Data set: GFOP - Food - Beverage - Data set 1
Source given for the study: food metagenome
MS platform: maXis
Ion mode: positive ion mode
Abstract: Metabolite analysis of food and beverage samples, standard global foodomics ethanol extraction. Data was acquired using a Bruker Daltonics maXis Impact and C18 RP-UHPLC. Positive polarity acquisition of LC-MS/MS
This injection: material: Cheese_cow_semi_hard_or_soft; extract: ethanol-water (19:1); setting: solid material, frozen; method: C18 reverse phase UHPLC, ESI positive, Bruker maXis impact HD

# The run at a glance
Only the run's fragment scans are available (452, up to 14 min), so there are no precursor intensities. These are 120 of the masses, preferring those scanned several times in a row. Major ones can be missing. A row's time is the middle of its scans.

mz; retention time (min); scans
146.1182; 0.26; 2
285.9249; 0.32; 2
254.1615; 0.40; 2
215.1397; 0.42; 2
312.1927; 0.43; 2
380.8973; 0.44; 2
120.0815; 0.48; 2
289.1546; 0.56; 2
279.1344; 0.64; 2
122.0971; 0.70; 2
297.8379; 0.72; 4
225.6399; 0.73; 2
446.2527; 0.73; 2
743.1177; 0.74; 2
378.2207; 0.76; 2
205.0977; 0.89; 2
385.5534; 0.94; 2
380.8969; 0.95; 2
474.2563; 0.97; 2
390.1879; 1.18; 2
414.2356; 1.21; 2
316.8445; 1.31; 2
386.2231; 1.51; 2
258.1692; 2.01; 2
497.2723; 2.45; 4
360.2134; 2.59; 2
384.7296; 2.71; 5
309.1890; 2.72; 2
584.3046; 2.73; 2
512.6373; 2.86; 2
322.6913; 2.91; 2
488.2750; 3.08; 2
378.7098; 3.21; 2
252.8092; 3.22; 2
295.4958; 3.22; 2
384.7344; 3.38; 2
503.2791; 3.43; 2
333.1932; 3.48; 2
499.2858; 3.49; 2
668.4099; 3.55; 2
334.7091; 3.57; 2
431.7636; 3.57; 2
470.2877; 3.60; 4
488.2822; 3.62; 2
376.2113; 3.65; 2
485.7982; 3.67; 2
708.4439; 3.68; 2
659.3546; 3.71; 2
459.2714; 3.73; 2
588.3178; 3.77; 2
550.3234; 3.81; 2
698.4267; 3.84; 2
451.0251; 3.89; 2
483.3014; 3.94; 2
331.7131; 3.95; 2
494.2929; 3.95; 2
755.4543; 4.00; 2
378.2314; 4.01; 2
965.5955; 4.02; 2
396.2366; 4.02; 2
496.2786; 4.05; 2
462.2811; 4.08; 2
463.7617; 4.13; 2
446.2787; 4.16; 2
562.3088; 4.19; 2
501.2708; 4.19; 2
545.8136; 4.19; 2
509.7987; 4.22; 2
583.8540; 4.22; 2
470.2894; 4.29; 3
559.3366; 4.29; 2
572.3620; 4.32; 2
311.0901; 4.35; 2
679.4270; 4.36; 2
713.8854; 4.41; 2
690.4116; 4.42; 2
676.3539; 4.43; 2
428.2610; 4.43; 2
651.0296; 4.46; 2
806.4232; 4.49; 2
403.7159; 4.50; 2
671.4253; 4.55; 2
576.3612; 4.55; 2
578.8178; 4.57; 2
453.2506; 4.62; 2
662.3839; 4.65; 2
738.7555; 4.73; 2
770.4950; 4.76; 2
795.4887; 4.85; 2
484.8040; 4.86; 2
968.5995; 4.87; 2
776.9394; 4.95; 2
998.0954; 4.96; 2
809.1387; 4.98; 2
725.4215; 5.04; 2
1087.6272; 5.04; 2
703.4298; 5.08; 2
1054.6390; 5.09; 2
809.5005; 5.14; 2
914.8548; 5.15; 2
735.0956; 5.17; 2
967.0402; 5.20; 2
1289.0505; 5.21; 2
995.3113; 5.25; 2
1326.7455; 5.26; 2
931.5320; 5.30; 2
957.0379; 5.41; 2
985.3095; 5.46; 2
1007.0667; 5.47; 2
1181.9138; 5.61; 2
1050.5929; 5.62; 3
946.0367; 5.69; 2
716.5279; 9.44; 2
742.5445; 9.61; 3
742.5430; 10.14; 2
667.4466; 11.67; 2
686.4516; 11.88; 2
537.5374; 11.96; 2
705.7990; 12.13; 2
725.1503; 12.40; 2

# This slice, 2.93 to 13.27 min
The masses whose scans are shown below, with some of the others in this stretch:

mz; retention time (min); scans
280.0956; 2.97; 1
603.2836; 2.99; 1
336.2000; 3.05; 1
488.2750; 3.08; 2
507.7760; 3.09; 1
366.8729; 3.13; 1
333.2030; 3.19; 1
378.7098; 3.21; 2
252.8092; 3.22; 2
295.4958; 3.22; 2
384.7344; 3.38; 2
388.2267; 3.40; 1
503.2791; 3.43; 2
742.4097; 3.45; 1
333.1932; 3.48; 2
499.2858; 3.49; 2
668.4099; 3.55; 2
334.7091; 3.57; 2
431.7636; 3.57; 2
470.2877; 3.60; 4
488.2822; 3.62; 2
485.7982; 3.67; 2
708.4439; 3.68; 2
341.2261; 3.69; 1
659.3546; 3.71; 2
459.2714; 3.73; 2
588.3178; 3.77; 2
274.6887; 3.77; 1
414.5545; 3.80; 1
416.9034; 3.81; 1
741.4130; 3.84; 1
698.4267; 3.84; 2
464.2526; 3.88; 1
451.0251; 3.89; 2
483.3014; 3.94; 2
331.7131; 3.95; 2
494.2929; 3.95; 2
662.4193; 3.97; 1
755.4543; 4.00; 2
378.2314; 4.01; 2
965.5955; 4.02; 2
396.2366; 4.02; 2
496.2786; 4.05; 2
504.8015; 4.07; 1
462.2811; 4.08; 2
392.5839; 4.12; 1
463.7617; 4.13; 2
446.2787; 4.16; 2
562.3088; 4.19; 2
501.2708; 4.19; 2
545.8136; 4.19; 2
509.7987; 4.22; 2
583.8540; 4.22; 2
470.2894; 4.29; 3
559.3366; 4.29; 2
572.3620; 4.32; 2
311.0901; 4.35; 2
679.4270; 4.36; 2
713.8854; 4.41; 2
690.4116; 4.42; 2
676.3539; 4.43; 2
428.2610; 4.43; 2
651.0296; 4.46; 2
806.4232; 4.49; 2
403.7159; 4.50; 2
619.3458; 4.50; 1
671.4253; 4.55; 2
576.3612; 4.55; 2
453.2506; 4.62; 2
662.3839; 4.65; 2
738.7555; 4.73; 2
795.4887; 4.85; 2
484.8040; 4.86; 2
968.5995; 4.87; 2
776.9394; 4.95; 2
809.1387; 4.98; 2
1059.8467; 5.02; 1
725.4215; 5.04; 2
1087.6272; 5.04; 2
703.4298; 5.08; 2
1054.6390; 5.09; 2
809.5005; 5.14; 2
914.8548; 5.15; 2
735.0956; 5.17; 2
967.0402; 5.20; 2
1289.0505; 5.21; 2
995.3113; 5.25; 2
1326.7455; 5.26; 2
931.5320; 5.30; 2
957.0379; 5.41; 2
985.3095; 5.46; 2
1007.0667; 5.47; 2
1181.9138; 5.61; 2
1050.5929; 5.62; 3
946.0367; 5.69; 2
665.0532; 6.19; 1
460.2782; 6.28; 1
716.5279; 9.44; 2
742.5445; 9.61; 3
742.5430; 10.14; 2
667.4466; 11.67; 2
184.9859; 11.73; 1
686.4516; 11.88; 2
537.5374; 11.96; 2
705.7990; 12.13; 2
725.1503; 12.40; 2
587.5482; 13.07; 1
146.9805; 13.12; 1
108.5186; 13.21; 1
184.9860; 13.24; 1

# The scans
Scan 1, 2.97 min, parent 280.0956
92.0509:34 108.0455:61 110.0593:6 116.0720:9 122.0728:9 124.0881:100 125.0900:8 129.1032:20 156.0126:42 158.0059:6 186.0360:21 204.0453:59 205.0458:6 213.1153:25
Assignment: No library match. Formula: undetermined. By mass alone: 129.1032 C6H13N2O+.

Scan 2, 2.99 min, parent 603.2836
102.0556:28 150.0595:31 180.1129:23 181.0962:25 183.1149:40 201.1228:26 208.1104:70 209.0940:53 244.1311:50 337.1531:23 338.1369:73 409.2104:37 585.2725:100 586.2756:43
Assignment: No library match. Formula: undetermined. Mass differences fit H2O to 585.2725. By mass alone: 102.0556 C4H8NO2+.

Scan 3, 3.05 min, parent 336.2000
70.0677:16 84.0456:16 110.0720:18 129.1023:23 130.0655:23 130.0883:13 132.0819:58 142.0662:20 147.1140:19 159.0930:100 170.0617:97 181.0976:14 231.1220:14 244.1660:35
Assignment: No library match. Formula: undetermined. By mass alone: 130.0655 C9H8N+. Commonly read as 130.0655 (indole methylene), though other structures fit.

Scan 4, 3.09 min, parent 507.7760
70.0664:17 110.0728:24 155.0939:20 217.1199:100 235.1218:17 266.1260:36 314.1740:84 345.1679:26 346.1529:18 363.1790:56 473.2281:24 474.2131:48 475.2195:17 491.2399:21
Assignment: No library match. Formula: undetermined.

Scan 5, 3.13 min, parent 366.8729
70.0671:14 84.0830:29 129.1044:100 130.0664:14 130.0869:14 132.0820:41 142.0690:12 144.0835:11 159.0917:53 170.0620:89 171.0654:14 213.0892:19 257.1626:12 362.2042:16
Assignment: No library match. Formula: undetermined. By mass alone: 159.0917 C10H11N2+, 130.0869 C6H12NO2+. Commonly read as 159.0917 (tryptophan immonium), though other structures fit.

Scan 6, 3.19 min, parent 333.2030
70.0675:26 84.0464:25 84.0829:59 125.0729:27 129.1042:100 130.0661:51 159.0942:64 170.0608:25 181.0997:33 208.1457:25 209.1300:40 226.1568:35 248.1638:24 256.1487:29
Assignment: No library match. Formula: undetermined. By mass alone: 130.0661 C9H8N+. Commonly read as 130.0661 (indole methylene), though other structures fit.

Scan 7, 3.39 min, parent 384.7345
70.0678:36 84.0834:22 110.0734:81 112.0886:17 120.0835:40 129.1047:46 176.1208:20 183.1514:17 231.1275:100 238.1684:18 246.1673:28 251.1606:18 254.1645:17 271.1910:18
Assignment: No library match. Formula: undetermined.

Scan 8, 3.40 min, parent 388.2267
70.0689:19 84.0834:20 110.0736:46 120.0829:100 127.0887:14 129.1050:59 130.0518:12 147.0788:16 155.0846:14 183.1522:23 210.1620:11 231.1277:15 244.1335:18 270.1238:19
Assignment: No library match. Formula: undetermined.

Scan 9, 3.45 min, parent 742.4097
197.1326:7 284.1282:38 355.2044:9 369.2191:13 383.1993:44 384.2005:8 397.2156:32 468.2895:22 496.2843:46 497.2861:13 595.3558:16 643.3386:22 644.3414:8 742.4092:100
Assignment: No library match. Formula candidates: C36H60N3O13+ 0.10.

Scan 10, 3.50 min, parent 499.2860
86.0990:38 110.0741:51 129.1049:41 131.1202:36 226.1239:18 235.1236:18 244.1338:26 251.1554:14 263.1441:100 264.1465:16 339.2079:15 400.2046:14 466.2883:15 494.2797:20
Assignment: Best ion formula, uncertain: C22H39N6O7+. This scan alone may not settle the call.

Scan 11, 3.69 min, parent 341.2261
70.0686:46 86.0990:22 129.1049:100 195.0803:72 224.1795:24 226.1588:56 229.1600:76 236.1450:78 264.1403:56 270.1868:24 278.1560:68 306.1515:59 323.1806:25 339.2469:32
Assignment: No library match. Formula: undetermined.

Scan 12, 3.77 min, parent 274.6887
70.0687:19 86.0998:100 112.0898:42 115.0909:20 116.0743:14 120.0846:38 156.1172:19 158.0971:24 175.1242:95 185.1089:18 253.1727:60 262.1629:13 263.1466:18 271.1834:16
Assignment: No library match. Formula: undetermined.

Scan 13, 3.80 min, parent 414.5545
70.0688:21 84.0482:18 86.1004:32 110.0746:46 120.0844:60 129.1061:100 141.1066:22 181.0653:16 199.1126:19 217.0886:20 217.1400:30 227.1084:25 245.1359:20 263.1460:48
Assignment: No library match. Formula: undetermined.

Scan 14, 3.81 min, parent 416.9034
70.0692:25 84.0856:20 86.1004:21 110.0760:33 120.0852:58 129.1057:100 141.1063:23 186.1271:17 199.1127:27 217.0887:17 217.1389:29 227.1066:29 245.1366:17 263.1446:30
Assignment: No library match. Formula: undetermined.

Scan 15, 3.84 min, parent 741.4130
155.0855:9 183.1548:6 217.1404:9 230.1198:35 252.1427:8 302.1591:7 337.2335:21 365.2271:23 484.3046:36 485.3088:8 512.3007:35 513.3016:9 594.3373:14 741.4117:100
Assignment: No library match. Formula: undetermined. By mass alone: 155.0855 C12H11+.

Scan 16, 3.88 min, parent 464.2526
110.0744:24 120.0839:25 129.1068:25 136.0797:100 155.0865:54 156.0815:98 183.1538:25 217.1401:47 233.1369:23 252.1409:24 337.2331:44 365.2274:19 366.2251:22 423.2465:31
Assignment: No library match. Formula: undetermined. By mass alone: 156.0815 C11H10N+, 155.0865 C12H11+.

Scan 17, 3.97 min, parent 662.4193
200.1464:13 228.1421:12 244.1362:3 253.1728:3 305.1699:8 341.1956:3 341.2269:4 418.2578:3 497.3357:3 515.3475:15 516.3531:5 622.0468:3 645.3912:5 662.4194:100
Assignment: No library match. Formula candidates: C36H60N3O6S+ 0.13. Mass differences fit NH3 to 645.3912.

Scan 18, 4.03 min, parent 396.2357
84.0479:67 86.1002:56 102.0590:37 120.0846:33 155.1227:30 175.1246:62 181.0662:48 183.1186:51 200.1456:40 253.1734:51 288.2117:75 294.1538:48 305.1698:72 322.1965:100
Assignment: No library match. Formula: undetermined.

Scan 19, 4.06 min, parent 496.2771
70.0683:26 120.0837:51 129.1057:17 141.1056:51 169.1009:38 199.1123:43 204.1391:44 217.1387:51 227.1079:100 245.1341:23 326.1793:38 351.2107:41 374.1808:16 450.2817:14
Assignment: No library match. Formula: undetermined. By mass alone: 169.1009 C13H13+.

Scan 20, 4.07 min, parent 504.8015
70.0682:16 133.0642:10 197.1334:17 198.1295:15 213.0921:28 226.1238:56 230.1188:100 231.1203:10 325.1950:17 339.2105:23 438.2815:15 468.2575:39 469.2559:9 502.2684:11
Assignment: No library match. Formula: undetermined.

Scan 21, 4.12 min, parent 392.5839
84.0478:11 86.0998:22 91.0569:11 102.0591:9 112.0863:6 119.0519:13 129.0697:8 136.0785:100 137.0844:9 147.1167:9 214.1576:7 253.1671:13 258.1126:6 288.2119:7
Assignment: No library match. Formula: undetermined. By mass alone: 147.1167 C11H15+, 129.0697 C10H9+, 112.0863 C5H10N3+.

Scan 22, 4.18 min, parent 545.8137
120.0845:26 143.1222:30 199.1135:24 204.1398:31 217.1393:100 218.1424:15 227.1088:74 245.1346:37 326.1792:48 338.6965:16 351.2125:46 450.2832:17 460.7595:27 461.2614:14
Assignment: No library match. Formula: undetermined.

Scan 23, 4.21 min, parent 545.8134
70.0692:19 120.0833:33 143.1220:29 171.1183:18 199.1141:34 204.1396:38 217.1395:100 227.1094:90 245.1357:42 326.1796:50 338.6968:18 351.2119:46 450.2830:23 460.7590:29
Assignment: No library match. Formula: undetermined.

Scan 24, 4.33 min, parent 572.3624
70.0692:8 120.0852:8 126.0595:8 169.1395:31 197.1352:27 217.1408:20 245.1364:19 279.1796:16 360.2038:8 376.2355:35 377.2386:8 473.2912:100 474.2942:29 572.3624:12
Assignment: Best ion formula, uncertain: C27H50N5O8+. This scan alone may not settle the call.
Peak formulas, by exact mass:
  m/z 279.1796 C13H27O6+
  m/z 360.2038 C17H30NO7+
  m/z 376.2355 C21H32N2O4+•
  m/z 473.2912 C26H39N3O5+•
  m/z 572.3624 precursor

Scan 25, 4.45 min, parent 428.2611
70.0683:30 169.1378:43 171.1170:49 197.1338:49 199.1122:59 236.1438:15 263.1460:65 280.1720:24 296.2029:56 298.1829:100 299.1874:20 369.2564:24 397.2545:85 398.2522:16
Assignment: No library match. Formula: undetermined. Mass differences fit CH2O to 398.2522. By mass alone: 171.1170 C13H15+.

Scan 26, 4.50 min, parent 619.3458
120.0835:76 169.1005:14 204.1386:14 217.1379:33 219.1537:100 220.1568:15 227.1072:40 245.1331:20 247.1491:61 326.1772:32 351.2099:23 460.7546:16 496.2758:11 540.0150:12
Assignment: Best ion formula, uncertain: C30H47N6O8+. The call may need more than this one scan.

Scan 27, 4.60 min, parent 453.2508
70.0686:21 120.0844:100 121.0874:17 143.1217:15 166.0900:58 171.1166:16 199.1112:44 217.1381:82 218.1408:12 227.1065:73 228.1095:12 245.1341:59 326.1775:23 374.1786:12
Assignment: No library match. Formula: undetermined. By mass alone: 171.1166 C13H15+.

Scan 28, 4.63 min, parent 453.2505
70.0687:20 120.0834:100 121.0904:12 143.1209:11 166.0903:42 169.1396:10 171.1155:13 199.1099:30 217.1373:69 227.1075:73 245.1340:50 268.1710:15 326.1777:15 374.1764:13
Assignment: Best ion formula, uncertain: C23H34N4NaO4+. This ion alone may not settle the call. Some main peaks are unassigned, so the spectrum may be mixed.

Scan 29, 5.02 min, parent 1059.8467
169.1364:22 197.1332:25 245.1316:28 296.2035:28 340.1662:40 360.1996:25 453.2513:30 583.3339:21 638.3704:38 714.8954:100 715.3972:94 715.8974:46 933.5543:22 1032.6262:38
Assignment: Best ion formula, uncertain: C63H116N2O8P+.

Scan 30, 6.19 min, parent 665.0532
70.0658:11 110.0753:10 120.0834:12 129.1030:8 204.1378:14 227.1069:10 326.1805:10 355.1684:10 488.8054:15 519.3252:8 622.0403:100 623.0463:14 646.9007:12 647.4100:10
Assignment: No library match. Formula: undetermined. By mass alone: 129.1030 C6H13N2O+, 70.0658 C4H8N+.

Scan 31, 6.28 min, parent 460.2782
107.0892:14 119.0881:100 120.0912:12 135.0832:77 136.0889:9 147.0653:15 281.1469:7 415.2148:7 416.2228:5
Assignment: Best ion formula, uncertain: C21H44NNaO6P+. This ion alone may not settle the call. Some main peaks are unassigned, so the spectrum may be mixed.

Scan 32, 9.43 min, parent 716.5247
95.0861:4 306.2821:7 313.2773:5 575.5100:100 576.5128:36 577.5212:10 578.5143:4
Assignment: Composition C39H75NO8P+; not identified further.

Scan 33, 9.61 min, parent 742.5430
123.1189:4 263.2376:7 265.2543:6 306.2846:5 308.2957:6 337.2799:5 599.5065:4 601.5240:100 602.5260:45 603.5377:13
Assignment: Composition C41H77NO8P+; not identified further.

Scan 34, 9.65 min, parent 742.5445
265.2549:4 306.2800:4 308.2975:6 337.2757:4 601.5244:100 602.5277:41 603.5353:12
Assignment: Composition C41H77NO8P+; not identified further.

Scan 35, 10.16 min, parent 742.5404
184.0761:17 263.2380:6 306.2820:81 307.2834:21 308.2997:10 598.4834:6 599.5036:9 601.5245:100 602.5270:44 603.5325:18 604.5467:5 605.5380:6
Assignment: Composition C41H77NO8P+; not identified further.

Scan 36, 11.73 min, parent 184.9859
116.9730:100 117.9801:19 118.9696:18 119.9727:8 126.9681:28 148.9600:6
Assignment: Likely inorganic or metal-containing ion.

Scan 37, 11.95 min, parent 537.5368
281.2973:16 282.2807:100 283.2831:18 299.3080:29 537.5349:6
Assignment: Tentatively N-[2-(hexadecanoylamino)ethyl]hexadecanamide, CCCCCCCCCCCCCCCC(=O)NCCNC(=O)CCCCCCCCCCCCCCC or a related isomer (C34H68N2O2, [M+H]+). This scan alone may not settle the call.
Peak formulas, by exact mass:
  m/z 282.2807 C18H36NO+
  m/z 537.5349 precursor

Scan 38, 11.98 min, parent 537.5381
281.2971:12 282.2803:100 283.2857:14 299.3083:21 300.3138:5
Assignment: Tentatively N-[2-(hexadecanoylamino)ethyl]hexadecanamide, CCCCCCCCCCCCCCCC(=O)NCCNC(=O)CCCCCCCCCCCCCCC or a related isomer (C34H68N2O2, [M+H]+). Likely class: Fatty Acyls.
Peak formulas, by exact mass:
  m/z 282.2803 C18H36NO+

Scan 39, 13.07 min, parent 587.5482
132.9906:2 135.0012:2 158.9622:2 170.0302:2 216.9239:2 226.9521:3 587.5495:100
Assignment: Likely inorganic or metal-containing ion. This scan alone may not settle the call.

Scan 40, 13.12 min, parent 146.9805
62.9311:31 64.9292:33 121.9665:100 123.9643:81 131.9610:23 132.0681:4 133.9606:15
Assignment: Likely inorganic or metal-containing ion.

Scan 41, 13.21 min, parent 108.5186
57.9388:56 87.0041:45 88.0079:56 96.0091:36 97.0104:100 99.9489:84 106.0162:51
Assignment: Likely inorganic or metal-containing ion. This scan alone may not settle the call.

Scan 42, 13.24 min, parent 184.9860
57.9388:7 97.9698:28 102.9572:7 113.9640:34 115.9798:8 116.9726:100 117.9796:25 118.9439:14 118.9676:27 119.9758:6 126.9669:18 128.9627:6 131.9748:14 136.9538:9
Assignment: Likely inorganic or metal-containing ion.

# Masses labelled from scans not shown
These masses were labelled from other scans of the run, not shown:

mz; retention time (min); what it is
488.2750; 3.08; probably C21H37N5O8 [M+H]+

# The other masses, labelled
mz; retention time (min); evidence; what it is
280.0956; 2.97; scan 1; unlabelled
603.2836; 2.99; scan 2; unlabelled
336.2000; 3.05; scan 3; unlabelled
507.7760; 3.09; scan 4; unlabelled
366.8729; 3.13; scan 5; unlabelled
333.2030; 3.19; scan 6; unlabelled
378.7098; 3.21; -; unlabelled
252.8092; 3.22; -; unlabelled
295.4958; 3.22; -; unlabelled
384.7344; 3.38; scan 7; unlabelled
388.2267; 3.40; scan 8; unlabelled
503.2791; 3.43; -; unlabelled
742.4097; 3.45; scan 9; unlabelled
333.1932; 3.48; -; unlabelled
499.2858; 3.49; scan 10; tentatively C22H39N6O7+
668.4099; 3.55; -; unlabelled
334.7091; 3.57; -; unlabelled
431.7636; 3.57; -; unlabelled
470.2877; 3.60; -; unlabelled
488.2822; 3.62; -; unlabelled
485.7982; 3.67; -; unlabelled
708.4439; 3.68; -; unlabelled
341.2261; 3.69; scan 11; unlabelled
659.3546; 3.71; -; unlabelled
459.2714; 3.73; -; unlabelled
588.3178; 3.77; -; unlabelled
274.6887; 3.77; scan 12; unlabelled
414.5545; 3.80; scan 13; unlabelled
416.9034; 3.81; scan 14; unlabelled
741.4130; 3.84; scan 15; unlabelled
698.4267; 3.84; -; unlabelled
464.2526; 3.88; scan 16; unlabelled
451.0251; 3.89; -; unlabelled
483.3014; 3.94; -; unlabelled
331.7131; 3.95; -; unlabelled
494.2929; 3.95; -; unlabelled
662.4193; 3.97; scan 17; unlabelled
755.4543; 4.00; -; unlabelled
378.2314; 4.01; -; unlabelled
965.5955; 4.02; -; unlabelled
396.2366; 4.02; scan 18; unlabelled
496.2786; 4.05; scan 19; unlabelled
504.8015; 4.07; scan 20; unlabelled
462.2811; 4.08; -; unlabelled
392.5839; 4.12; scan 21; unlabelled
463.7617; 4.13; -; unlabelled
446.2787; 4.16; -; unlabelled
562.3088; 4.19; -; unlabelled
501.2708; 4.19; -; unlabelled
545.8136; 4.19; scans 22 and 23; unlabelled
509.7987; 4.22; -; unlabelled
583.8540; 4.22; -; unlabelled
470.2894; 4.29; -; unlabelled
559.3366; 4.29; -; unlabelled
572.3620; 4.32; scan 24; tentatively C27H50N5O8+
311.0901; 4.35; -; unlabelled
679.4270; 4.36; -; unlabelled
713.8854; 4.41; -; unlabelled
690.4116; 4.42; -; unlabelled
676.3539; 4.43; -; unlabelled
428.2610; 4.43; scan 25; unlabelled
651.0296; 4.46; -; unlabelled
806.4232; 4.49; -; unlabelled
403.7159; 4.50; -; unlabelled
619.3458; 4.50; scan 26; tentatively C30H47N6O8+
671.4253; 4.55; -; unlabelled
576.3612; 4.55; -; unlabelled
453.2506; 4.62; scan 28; tentatively C23H34N4NaO4+ (the spectrum may be mixed)
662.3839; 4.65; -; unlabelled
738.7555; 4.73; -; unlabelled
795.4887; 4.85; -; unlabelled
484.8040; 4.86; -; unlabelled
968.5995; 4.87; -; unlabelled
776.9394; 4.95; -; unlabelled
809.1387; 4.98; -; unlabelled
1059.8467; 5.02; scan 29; tentatively C63H116N2O8P+
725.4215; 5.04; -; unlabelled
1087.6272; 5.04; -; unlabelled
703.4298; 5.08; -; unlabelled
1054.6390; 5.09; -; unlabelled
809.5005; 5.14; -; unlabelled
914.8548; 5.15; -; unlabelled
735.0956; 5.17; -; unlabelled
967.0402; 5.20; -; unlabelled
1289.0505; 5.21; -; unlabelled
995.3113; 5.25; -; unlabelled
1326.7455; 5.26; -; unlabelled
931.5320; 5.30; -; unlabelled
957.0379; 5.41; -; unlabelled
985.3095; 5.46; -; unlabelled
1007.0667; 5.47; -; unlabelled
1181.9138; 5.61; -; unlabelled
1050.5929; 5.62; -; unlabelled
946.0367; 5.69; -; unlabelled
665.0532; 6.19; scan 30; unlabelled
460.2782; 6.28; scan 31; tentatively C21H44NNaO6P+ (the spectrum may be mixed)
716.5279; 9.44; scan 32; probably C39H75NO8P+
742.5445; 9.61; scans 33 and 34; probably C41H77NO8P+
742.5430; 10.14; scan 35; probably C41H77NO8P+
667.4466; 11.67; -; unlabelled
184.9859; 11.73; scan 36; probably an inorganic or metal-containing ion
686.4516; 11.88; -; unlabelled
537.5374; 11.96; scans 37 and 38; tentatively N-[2-(hexadecanoylamino)ethyl]hexadecanamide or an isomer, C34H68N2O2 [M+H]+, usually a lab contaminant
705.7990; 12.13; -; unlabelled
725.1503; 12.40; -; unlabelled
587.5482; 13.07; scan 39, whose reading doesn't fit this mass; unlabelled
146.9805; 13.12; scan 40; probably an inorganic or metal-containing ion
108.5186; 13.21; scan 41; probably an inorganic or metal-containing ion
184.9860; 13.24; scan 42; probably an inorganic or metal-containing ion